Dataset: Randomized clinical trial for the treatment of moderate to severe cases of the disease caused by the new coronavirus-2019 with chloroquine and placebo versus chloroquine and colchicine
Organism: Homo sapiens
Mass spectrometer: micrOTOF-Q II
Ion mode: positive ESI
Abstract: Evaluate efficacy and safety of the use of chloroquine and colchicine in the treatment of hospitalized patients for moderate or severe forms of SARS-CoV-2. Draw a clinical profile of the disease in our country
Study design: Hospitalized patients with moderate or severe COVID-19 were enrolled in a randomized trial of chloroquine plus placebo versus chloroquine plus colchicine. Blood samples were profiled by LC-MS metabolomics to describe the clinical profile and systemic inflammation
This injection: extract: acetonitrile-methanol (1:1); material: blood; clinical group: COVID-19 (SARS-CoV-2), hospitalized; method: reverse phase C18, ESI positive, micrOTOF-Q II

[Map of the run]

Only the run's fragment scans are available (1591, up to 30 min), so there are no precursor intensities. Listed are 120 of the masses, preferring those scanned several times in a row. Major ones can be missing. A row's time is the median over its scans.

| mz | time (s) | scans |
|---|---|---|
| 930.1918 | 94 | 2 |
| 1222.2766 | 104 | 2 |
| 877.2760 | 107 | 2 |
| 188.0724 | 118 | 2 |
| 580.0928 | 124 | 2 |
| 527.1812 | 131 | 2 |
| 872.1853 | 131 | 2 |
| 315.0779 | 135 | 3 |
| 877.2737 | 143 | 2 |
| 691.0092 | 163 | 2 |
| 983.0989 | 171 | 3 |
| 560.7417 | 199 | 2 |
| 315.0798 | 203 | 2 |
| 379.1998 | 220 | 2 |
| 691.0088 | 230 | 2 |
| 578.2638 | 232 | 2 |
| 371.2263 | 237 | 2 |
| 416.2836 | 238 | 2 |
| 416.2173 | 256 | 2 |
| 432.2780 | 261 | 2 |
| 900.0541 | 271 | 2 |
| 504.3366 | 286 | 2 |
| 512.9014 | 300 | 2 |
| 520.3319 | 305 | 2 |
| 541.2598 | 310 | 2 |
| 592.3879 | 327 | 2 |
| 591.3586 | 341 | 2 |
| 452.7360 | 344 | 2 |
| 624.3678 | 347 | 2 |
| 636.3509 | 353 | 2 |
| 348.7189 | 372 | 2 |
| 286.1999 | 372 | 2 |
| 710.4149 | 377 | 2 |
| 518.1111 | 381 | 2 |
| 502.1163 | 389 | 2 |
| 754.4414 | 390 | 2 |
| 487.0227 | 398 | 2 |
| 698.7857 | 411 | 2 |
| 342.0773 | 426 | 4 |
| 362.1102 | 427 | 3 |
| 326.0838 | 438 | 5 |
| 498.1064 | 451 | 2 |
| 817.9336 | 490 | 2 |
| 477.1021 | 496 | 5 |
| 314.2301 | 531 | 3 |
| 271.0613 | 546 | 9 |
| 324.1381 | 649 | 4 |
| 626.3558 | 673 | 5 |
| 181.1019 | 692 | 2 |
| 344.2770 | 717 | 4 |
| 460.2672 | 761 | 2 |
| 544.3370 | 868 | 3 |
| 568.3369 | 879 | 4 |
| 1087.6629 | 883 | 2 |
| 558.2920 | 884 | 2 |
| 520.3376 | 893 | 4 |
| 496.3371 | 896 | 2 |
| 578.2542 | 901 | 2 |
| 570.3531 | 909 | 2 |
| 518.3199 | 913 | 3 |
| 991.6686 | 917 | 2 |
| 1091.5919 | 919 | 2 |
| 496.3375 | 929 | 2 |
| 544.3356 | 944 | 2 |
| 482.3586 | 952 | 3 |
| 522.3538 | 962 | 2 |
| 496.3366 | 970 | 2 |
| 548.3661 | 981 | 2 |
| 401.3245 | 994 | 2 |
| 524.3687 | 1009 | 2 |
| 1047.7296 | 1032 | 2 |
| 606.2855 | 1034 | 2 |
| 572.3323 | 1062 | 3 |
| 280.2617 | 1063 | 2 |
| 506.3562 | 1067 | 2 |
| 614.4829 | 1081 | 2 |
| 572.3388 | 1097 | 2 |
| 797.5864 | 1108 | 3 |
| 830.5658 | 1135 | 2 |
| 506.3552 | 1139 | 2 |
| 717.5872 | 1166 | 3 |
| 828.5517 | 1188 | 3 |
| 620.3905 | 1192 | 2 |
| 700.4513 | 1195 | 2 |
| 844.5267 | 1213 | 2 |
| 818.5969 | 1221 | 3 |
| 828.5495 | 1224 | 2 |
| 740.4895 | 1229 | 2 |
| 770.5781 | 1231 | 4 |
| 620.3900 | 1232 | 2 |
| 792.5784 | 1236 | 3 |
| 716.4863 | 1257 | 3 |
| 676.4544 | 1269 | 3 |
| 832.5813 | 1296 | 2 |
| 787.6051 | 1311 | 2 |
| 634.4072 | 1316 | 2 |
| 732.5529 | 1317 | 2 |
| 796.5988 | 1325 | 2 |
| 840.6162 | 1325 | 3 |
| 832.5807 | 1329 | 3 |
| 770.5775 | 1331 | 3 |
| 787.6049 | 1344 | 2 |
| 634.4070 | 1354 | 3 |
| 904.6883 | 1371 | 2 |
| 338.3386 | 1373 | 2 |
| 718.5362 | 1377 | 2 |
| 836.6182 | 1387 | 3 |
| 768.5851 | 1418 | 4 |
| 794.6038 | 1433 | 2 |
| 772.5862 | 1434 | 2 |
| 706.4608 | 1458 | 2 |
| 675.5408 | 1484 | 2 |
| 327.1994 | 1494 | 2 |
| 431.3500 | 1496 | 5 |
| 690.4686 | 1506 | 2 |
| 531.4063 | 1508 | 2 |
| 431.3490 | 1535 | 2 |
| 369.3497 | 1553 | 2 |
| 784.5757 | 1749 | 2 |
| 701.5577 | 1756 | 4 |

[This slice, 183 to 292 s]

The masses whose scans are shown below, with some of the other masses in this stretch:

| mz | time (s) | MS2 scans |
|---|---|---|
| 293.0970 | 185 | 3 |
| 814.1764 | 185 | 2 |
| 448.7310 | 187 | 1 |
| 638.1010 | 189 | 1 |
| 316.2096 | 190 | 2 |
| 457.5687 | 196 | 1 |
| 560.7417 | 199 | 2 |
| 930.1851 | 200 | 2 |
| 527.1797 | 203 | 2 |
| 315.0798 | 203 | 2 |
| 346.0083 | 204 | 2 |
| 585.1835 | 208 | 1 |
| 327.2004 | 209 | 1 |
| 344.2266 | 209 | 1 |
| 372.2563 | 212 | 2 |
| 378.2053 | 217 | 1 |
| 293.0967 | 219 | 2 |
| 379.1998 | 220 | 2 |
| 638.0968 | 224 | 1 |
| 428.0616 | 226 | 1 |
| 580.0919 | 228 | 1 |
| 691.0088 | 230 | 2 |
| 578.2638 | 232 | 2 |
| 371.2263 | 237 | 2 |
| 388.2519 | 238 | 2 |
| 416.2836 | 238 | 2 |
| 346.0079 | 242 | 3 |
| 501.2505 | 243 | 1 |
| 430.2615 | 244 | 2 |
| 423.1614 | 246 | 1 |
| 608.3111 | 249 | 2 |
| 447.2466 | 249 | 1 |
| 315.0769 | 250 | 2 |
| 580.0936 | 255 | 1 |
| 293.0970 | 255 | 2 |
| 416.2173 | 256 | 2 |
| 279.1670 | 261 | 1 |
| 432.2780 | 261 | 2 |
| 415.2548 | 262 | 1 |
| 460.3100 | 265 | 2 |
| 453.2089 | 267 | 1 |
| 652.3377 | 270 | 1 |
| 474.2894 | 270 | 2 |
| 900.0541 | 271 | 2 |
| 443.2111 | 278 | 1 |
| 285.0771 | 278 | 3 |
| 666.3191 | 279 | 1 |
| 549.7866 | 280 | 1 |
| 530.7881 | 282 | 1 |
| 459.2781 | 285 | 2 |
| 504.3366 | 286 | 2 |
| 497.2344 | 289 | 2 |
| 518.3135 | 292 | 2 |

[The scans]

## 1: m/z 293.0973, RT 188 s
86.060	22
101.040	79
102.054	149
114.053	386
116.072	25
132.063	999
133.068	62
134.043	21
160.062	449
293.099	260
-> [M+H]+ of EDTA (C10H16N2O8); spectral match. O=C(O)CN(CCN(CC(=O)O)CC(=O)O)CC(=O)O.
Assigned peaks: 86.060 C4H8NO+; 102.054 C4H8NO2+; 293.099 C10H17N2O8+ (precursor)

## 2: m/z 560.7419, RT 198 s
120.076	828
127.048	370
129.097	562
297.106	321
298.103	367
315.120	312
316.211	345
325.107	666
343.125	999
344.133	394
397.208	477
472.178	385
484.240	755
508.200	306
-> No annotation.

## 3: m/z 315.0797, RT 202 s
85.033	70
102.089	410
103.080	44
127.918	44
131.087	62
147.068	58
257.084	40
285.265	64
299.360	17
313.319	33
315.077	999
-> Composition C10H16N2NaO8+; not identified further. This ion alone may not settle the call.

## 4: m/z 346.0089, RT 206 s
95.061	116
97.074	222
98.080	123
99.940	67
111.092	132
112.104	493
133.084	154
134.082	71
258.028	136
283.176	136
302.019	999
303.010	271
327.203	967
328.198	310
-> Precursor loses CO2 to 302.019. By mass alone: 111.092 C6H11N2+, 95.061 C5H7N2+.

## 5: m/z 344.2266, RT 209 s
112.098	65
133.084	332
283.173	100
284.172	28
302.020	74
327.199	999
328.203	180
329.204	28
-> [M+NH4]+ of C14H30O8; probably heptaethylene glycol, OCCOCCOCCOCCOCCOCCOCCO or a near isomer. (p = 0.88). Likely class: Organooxygen compounds.
Assigned peaks: 133.084 C6H13O3+; 283.173 C12H27O7+ (C2H7NO lost); 327.199 C14H31O8+ (NH3 lost)
Candidates for C14H30O8 [M+NH4]+, with the chance of each: heptaethylene glycol, OCCOCCOCCOCCOCCOCCOCCO (0.48); other (0.52)

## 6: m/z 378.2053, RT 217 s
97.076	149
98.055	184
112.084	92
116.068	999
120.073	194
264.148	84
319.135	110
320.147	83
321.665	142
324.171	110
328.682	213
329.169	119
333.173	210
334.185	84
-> Precursor loses 3 H2O to 324.171, C3H9N to 319.135. By mass alone: 97.076 C5H9N2+.

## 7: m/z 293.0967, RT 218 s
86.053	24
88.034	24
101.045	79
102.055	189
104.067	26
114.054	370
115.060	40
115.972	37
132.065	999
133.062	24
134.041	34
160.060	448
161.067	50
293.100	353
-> [M+H]+ of C10H16N2O8, probably EDTA, O=C(O)CN(CCN(CC(=O)O)CC(=O)O)CC(=O)O. (p = 0.88).
Assigned peaks: 102.055 C4H8NO2+; 114.054 C5H8NO2+; 132.065 C5H10NO3+; 160.060 C6H10NO4+ (piece *CCN(CC(=O)O)CC(=O)O); 293.100 C10H17N2O8+ (precursor)
Candidates for C10H16N2O8 [M+H]+, with the chance of each: EDTA, O=C(O)CN(CCN(CC(=O)O)CC(=O)O)CC(=O)O (0.88); other (0.12)

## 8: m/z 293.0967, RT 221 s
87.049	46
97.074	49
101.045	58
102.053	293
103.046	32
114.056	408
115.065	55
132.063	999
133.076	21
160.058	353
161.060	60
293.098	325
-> [M+H]+ of C10H16N2O8; best candidate, uncertain: EDTA, O=C(O)CN(CCN(CC(=O)O)CC(=O)O)CC(=O)O. (p = 0.59). Likely class: Carboxylic acids and derivatives.
Assigned peaks: 102.053 C4H8NO2+; 114.056 C5H8NO2+; 132.063 C5H10NO3+; 293.098 C10H17N2O8+ (precursor)
Candidates for C10H16N2O8 [M+H]+, with the chance of each: EDTA, O=C(O)CN(CCN(CC(=O)O)CC(=O)O)CC(=O)O (0.59); other (0.41)

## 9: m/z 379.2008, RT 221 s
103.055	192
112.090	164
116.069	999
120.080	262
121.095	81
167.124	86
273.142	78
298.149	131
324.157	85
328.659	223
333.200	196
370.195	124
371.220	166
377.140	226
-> By mass alone: 121.095 C4H13N2O2+, 116.069 C5H10NO2+.

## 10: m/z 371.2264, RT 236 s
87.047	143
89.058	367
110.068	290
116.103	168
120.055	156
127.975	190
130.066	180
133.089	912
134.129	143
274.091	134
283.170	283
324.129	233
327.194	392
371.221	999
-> By mass alone: 134.129 C5H16N3O+, 89.058 C4H9O2+. Possible markers: 89.058 (polyethylene glycol unit).

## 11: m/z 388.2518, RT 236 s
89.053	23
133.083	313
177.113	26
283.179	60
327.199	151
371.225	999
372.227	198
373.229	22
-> [M+NH4]+ of C16H34O9, probably Octaethylene glycol, OCCOCCOCCOCCOCCOCCOCCOCCO. (p = 0.88). Likely class: Organooxygen compounds.
Assigned peaks: 327.199 C14H31O8+ (piece *OCCOCCOCCOCCOCCOCCOCCO); 371.225 C16H35O9+ (NH3 lost)
Candidates for C16H34O9 [M+NH4]+, with the chance of each: Octaethylene glycol, OCCOCCOCCOCCOCCOCCOCCOCCO (0.88); other (0.12)

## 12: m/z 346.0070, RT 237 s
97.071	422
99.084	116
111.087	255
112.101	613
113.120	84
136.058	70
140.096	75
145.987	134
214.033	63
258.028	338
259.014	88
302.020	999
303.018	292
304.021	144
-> Precursor loses CO2 to 302.020.

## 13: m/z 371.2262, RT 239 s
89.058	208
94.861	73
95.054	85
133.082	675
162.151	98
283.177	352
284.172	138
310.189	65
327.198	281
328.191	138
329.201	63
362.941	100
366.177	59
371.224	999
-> Appears at about the same time as scan 11, and the two masses fit one molecule, C16H34O9, as [M+NH4]+ there and [M+H]+ here. That would make the ion C16H35O9+.

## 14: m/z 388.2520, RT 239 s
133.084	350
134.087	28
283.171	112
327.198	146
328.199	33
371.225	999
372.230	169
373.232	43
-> [M+NH4]+ of C16H34O9, probably Octaethylene glycol, OCCOCCOCCOCCOCCOCCOCCOCCO. (p = 0.88).
Assigned peaks: 133.084 C6H13O3+ (piece *CCOCCOCCO); 327.198 C14H31O8+ (piece *OCCOCCOCCOCCOCCOCCOCCO); 371.225 C16H35O9+ (NH3 lost)
Candidates for C16H34O9 [M+NH4]+, with the chance of each: Octaethylene glycol, OCCOCCOCCOCCOCCOCCOCCOCCO (0.88); other (0.12)

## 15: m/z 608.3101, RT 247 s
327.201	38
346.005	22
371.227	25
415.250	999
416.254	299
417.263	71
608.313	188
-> Likely formula C24H46O16 ([M+NH4]+, ion C24H50NO16+). (p = 0.95).
Assigned peaks: 415.250 C18H39O10+; 608.313 C24H50NO16+ (precursor)
Candidates for C24H46O16 [M+NH4]+, with the chance of each: O=C(O)C1OC(OCCOCCOCCOCCOCCOCCOCCOCCOCCO)C(O)C(O)C1O (in silico) (0.19); other (0.81)

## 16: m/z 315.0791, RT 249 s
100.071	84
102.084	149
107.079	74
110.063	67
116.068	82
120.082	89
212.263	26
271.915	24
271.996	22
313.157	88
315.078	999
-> Composition C10H16N2NaO8+; not identified further. This ion alone may not settle the call.

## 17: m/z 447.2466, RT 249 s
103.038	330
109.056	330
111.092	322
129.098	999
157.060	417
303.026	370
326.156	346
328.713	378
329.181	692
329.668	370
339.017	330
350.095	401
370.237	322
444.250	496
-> By mass alone: 111.092 C6H11N2+, 103.038 C4H7O3+.

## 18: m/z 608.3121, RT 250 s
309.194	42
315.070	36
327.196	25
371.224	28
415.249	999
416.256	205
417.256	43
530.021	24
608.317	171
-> Likely formula C24H46O16 ([M+NH4]+, ion C24H50NO16+). (p = 0.92).
Assigned peaks: 415.249 C18H39O10+; 608.317 C24H50NO16+ (precursor)
Candidates for C24H46O16 [M+NH4]+, with the chance of each: O=C(O)C1OC(OCCOCCOCCOCCOCCOCCOCCOCCOCCO)C(O)C(O)C1O (in silico) (0.19); other (0.81)

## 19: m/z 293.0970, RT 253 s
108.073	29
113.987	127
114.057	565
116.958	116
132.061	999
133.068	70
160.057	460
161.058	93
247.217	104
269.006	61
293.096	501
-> Composition C10H17N2O8+; not identified further. This scan alone may not settle the call. Some main peaks are unassigned, so the spectrum may be mixed.

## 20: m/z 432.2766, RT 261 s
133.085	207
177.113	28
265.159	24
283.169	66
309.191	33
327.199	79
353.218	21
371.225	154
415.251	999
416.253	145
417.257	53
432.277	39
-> [M+NH4]+ of C18H38O10, probably Nonaethylene glycol, OCCOCCOCCOCCOCCOCCOCCOCCOCCO. (p = 0.85). Likely class: Organooxygen compounds.
Assigned peaks: 133.085 C6H13O3+ (piece *CCOCCOCCO); 327.199 C14H31O8+ (piece *OCCOCCOCCOCCOCCOCCOCCO); 371.225 C16H35O9+ (piece *OCCOCCOCCOCCOCCOCCOCCOCCO); 415.251 C18H39O10+ (NH3 lost); 432.277 C18H42NO10+ (precursor)
Candidates for C18H38O10 [M+NH4]+, with the chance of each: Nonaethylene glycol, OCCOCCOCCOCCOCCOCCOCCOCCOCCO (0.85); other (0.15)

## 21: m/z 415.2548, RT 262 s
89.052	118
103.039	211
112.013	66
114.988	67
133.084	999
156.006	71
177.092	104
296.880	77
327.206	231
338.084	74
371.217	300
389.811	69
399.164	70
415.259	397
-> [M+H]+ of C18H38O10; best candidate, uncertain: Nonaethylene glycol, OCCOCCOCCOCCOCCOCCOCCOCCOCCO. This scan alone may not settle the call. (p = 0.56).
Assigned peaks: 103.039 C4H7O3+; 133.084 C6H13O3+
Candidates for C18H38O10 [M+H]+, with the chance of each: Nonaethylene glycol, OCCOCCOCCOCCOCCOCCOCCOCCOCCO (0.56); other (0.44)

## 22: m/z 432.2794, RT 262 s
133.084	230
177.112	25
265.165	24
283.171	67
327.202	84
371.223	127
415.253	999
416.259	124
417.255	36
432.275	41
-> Elutes with scan 21, and together they fit one molecule, C18H38O10, as [M+H]+ there and [M+NH4]+ here. [M+NH4]+ of C18H38O10, probably Nonaethylene glycol, OCCOCCOCCOCCOCCOCCOCCOCCOCCO. (p = 0.86).
Assigned peaks: 133.084 C6H13O3+ (piece *CCOCCOCCO); 327.202 C14H31O8+ (piece *OCCOCCOCCOCCOCCOCCOCCO); 371.223 C16H35O9+ (piece *OCCOCCOCCOCCOCCOCCOCCOCCO); 415.253 C18H39O10+ (NH3 lost); 432.275 C18H42NO10+ (precursor)
Candidates for C18H38O10 [M+NH4]+, with the chance of each: Nonaethylene glycol, OCCOCCOCCOCCOCCOCCOCCOCCOCCO (0.86); other (0.14)

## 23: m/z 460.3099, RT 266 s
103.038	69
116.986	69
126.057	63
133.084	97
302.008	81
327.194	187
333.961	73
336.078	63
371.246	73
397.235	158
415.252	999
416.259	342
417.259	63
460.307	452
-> Precursor loses C2H7N to 415.252. By mass alone: 103.038 C4H7O3+.

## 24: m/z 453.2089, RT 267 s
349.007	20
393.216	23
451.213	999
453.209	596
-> Ion formula probably C18H38KO10+. This ion alone may not settle the call. Some main peaks are unassigned, so the spectrum may be mixed.

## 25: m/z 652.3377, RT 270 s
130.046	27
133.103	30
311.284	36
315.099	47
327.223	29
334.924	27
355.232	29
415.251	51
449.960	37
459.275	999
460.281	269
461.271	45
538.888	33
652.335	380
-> Ion formula probably C26H54NO17+. This scan alone may not settle the call. (p = 0.69).
Assigned peaks: 315.099 C21H15O3+; 415.251 C18H39O10+; 459.275 C20H43O11+; 461.271 C23H41O9+; 652.335 C26H54NO17+ (precursor)
Candidates for C26H50O17 [M+NH4]+, with the chance of each: O=C(O)C1OC(OCCOCCOCCOCCOCCOCCOCCOCCOCCOCCO)C(O)C(O)C1O (in silico) (0.13); other (0.87)

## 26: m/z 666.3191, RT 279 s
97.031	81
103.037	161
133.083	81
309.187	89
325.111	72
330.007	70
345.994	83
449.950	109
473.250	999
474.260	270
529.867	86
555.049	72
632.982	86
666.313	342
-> By mass alone: 103.037 C4H7O3+.

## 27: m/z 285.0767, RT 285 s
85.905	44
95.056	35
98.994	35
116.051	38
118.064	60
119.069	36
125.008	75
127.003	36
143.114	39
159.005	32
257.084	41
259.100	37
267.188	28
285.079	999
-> Precursor loses CO to 257.084. By mass alone: 119.069 C5H11O3+.

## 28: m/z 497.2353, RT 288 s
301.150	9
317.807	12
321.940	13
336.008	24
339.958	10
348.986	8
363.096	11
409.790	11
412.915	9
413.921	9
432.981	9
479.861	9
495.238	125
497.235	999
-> Ion formula probably C20H42KO11+. This ion alone may not settle the call.

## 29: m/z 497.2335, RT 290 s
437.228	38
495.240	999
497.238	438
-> Ion formula probably C20H42KO11+. This ion alone may not settle the call. Some main peaks are unassigned, so the spectrum may be mixed.

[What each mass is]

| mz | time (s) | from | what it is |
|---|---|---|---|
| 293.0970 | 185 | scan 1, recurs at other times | putatively EDTA, C10H16N2O8 [M+H]+, usually a lab contaminant (perhaps background, or a peak's tail) |
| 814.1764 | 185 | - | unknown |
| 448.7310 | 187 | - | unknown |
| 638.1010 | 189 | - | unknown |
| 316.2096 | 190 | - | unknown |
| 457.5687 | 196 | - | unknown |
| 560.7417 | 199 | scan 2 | unknown |
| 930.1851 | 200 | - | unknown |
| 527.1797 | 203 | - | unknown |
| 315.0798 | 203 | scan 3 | probably C10H16N2NaO8+ |
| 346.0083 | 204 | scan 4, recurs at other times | unknown (perhaps background, or a peak's tail) |
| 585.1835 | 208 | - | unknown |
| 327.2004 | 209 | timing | probably [M+H]+ of the molecule that gives 344.2266 (likely heptaethylene glycol or an isomer), usually a lab contaminant |
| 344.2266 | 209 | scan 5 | likely heptaethylene glycol or an isomer, C14H30O8 [M+NH4]+, usually a lab contaminant |
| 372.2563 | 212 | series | probably an ethoxylated polymer, one of a series with steps of C2H4O |
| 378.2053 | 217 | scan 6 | unknown |
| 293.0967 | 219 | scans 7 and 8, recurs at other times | likely EDTA, C10H16N2O8 [M+H]+, usually a lab contaminant (perhaps background, or a peak's tail) |
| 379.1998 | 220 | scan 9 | unknown |
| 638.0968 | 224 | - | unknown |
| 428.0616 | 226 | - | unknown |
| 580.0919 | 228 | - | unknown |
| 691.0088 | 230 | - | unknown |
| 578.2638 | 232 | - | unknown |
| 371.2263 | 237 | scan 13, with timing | probably [M+H]+ of the molecule that gives 388.2519 (likely Octaethylene glycol), usually a lab contaminant |
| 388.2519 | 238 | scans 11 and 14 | likely Octaethylene glycol, C16H34O9 [M+NH4]+, usually a lab contaminant |
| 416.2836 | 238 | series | probably an ethoxylated polymer, one of a series with steps of C2H4O |
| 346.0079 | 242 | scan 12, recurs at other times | unknown (perhaps background, or a peak's tail) |
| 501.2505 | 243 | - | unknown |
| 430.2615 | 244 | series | probably an ethoxylated polymer, one of a series with steps of C2H4O |
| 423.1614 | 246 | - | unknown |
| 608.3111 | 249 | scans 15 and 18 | probably C24H46O16 [M+NH4]+ |
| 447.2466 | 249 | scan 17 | unknown |
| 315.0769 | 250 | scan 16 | probably C10H16N2NaO8+ |
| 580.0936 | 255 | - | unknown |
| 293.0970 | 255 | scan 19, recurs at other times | probably C10H17N2O8+ (the spectrum may be mixed) (perhaps background, or a peak's tail) |
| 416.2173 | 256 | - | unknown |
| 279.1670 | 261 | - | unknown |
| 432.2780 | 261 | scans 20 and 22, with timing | probably [M+NH4]+ of the molecule that gives 415.2548 (tentatively Nonaethylene glycol), usually a lab contaminant |
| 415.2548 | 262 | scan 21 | tentatively Nonaethylene glycol, C18H38O10 [M+H]+, usually a lab contaminant |
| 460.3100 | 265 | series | probably an ethoxylated polymer, one of a series with steps of C2H4O |
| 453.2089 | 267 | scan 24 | tentatively C18H38KO10+ (the spectrum may be mixed) |
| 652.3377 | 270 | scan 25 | tentatively C26H54NO17+ |
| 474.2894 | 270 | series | probably an ethoxylated polymer, one of a series with steps of C2H4O |
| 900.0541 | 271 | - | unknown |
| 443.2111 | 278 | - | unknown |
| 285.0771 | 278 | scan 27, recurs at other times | unknown (perhaps background, or a peak's tail) |
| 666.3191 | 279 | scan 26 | unknown |
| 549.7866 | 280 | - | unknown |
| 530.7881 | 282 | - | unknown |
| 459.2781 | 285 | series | probably an ethoxylated polymer, one of a series with steps of C2H4O |
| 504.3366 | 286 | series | probably an ethoxylated polymer, one of a series with steps of C2H4O |
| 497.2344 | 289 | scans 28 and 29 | tentatively C20H42KO11+ |
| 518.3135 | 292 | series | probably an ethoxylated polymer, one of a series with steps of C2H4O |

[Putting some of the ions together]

- At 209 s, 2 masses probably come from one molecule, likely heptaethylene glycol or an isomer (C14H30O8), usually a lab contaminant: 344.2266 [M+NH4]+ and 327.2004 [M+H]+.
- At 238 s, 2 masses probably come from one molecule, likely Octaethylene glycol (C16H34O9), usually a lab contaminant: 388.2519 [M+NH4]+ and 371.2263 [M+H]+.
- At 262 s, 2 masses probably come from one molecule, tentatively Nonaethylene glycol (C18H38O10), usually a lab contaminant: 415.2548 [M+H]+ and 432.2780 [M+NH4]+.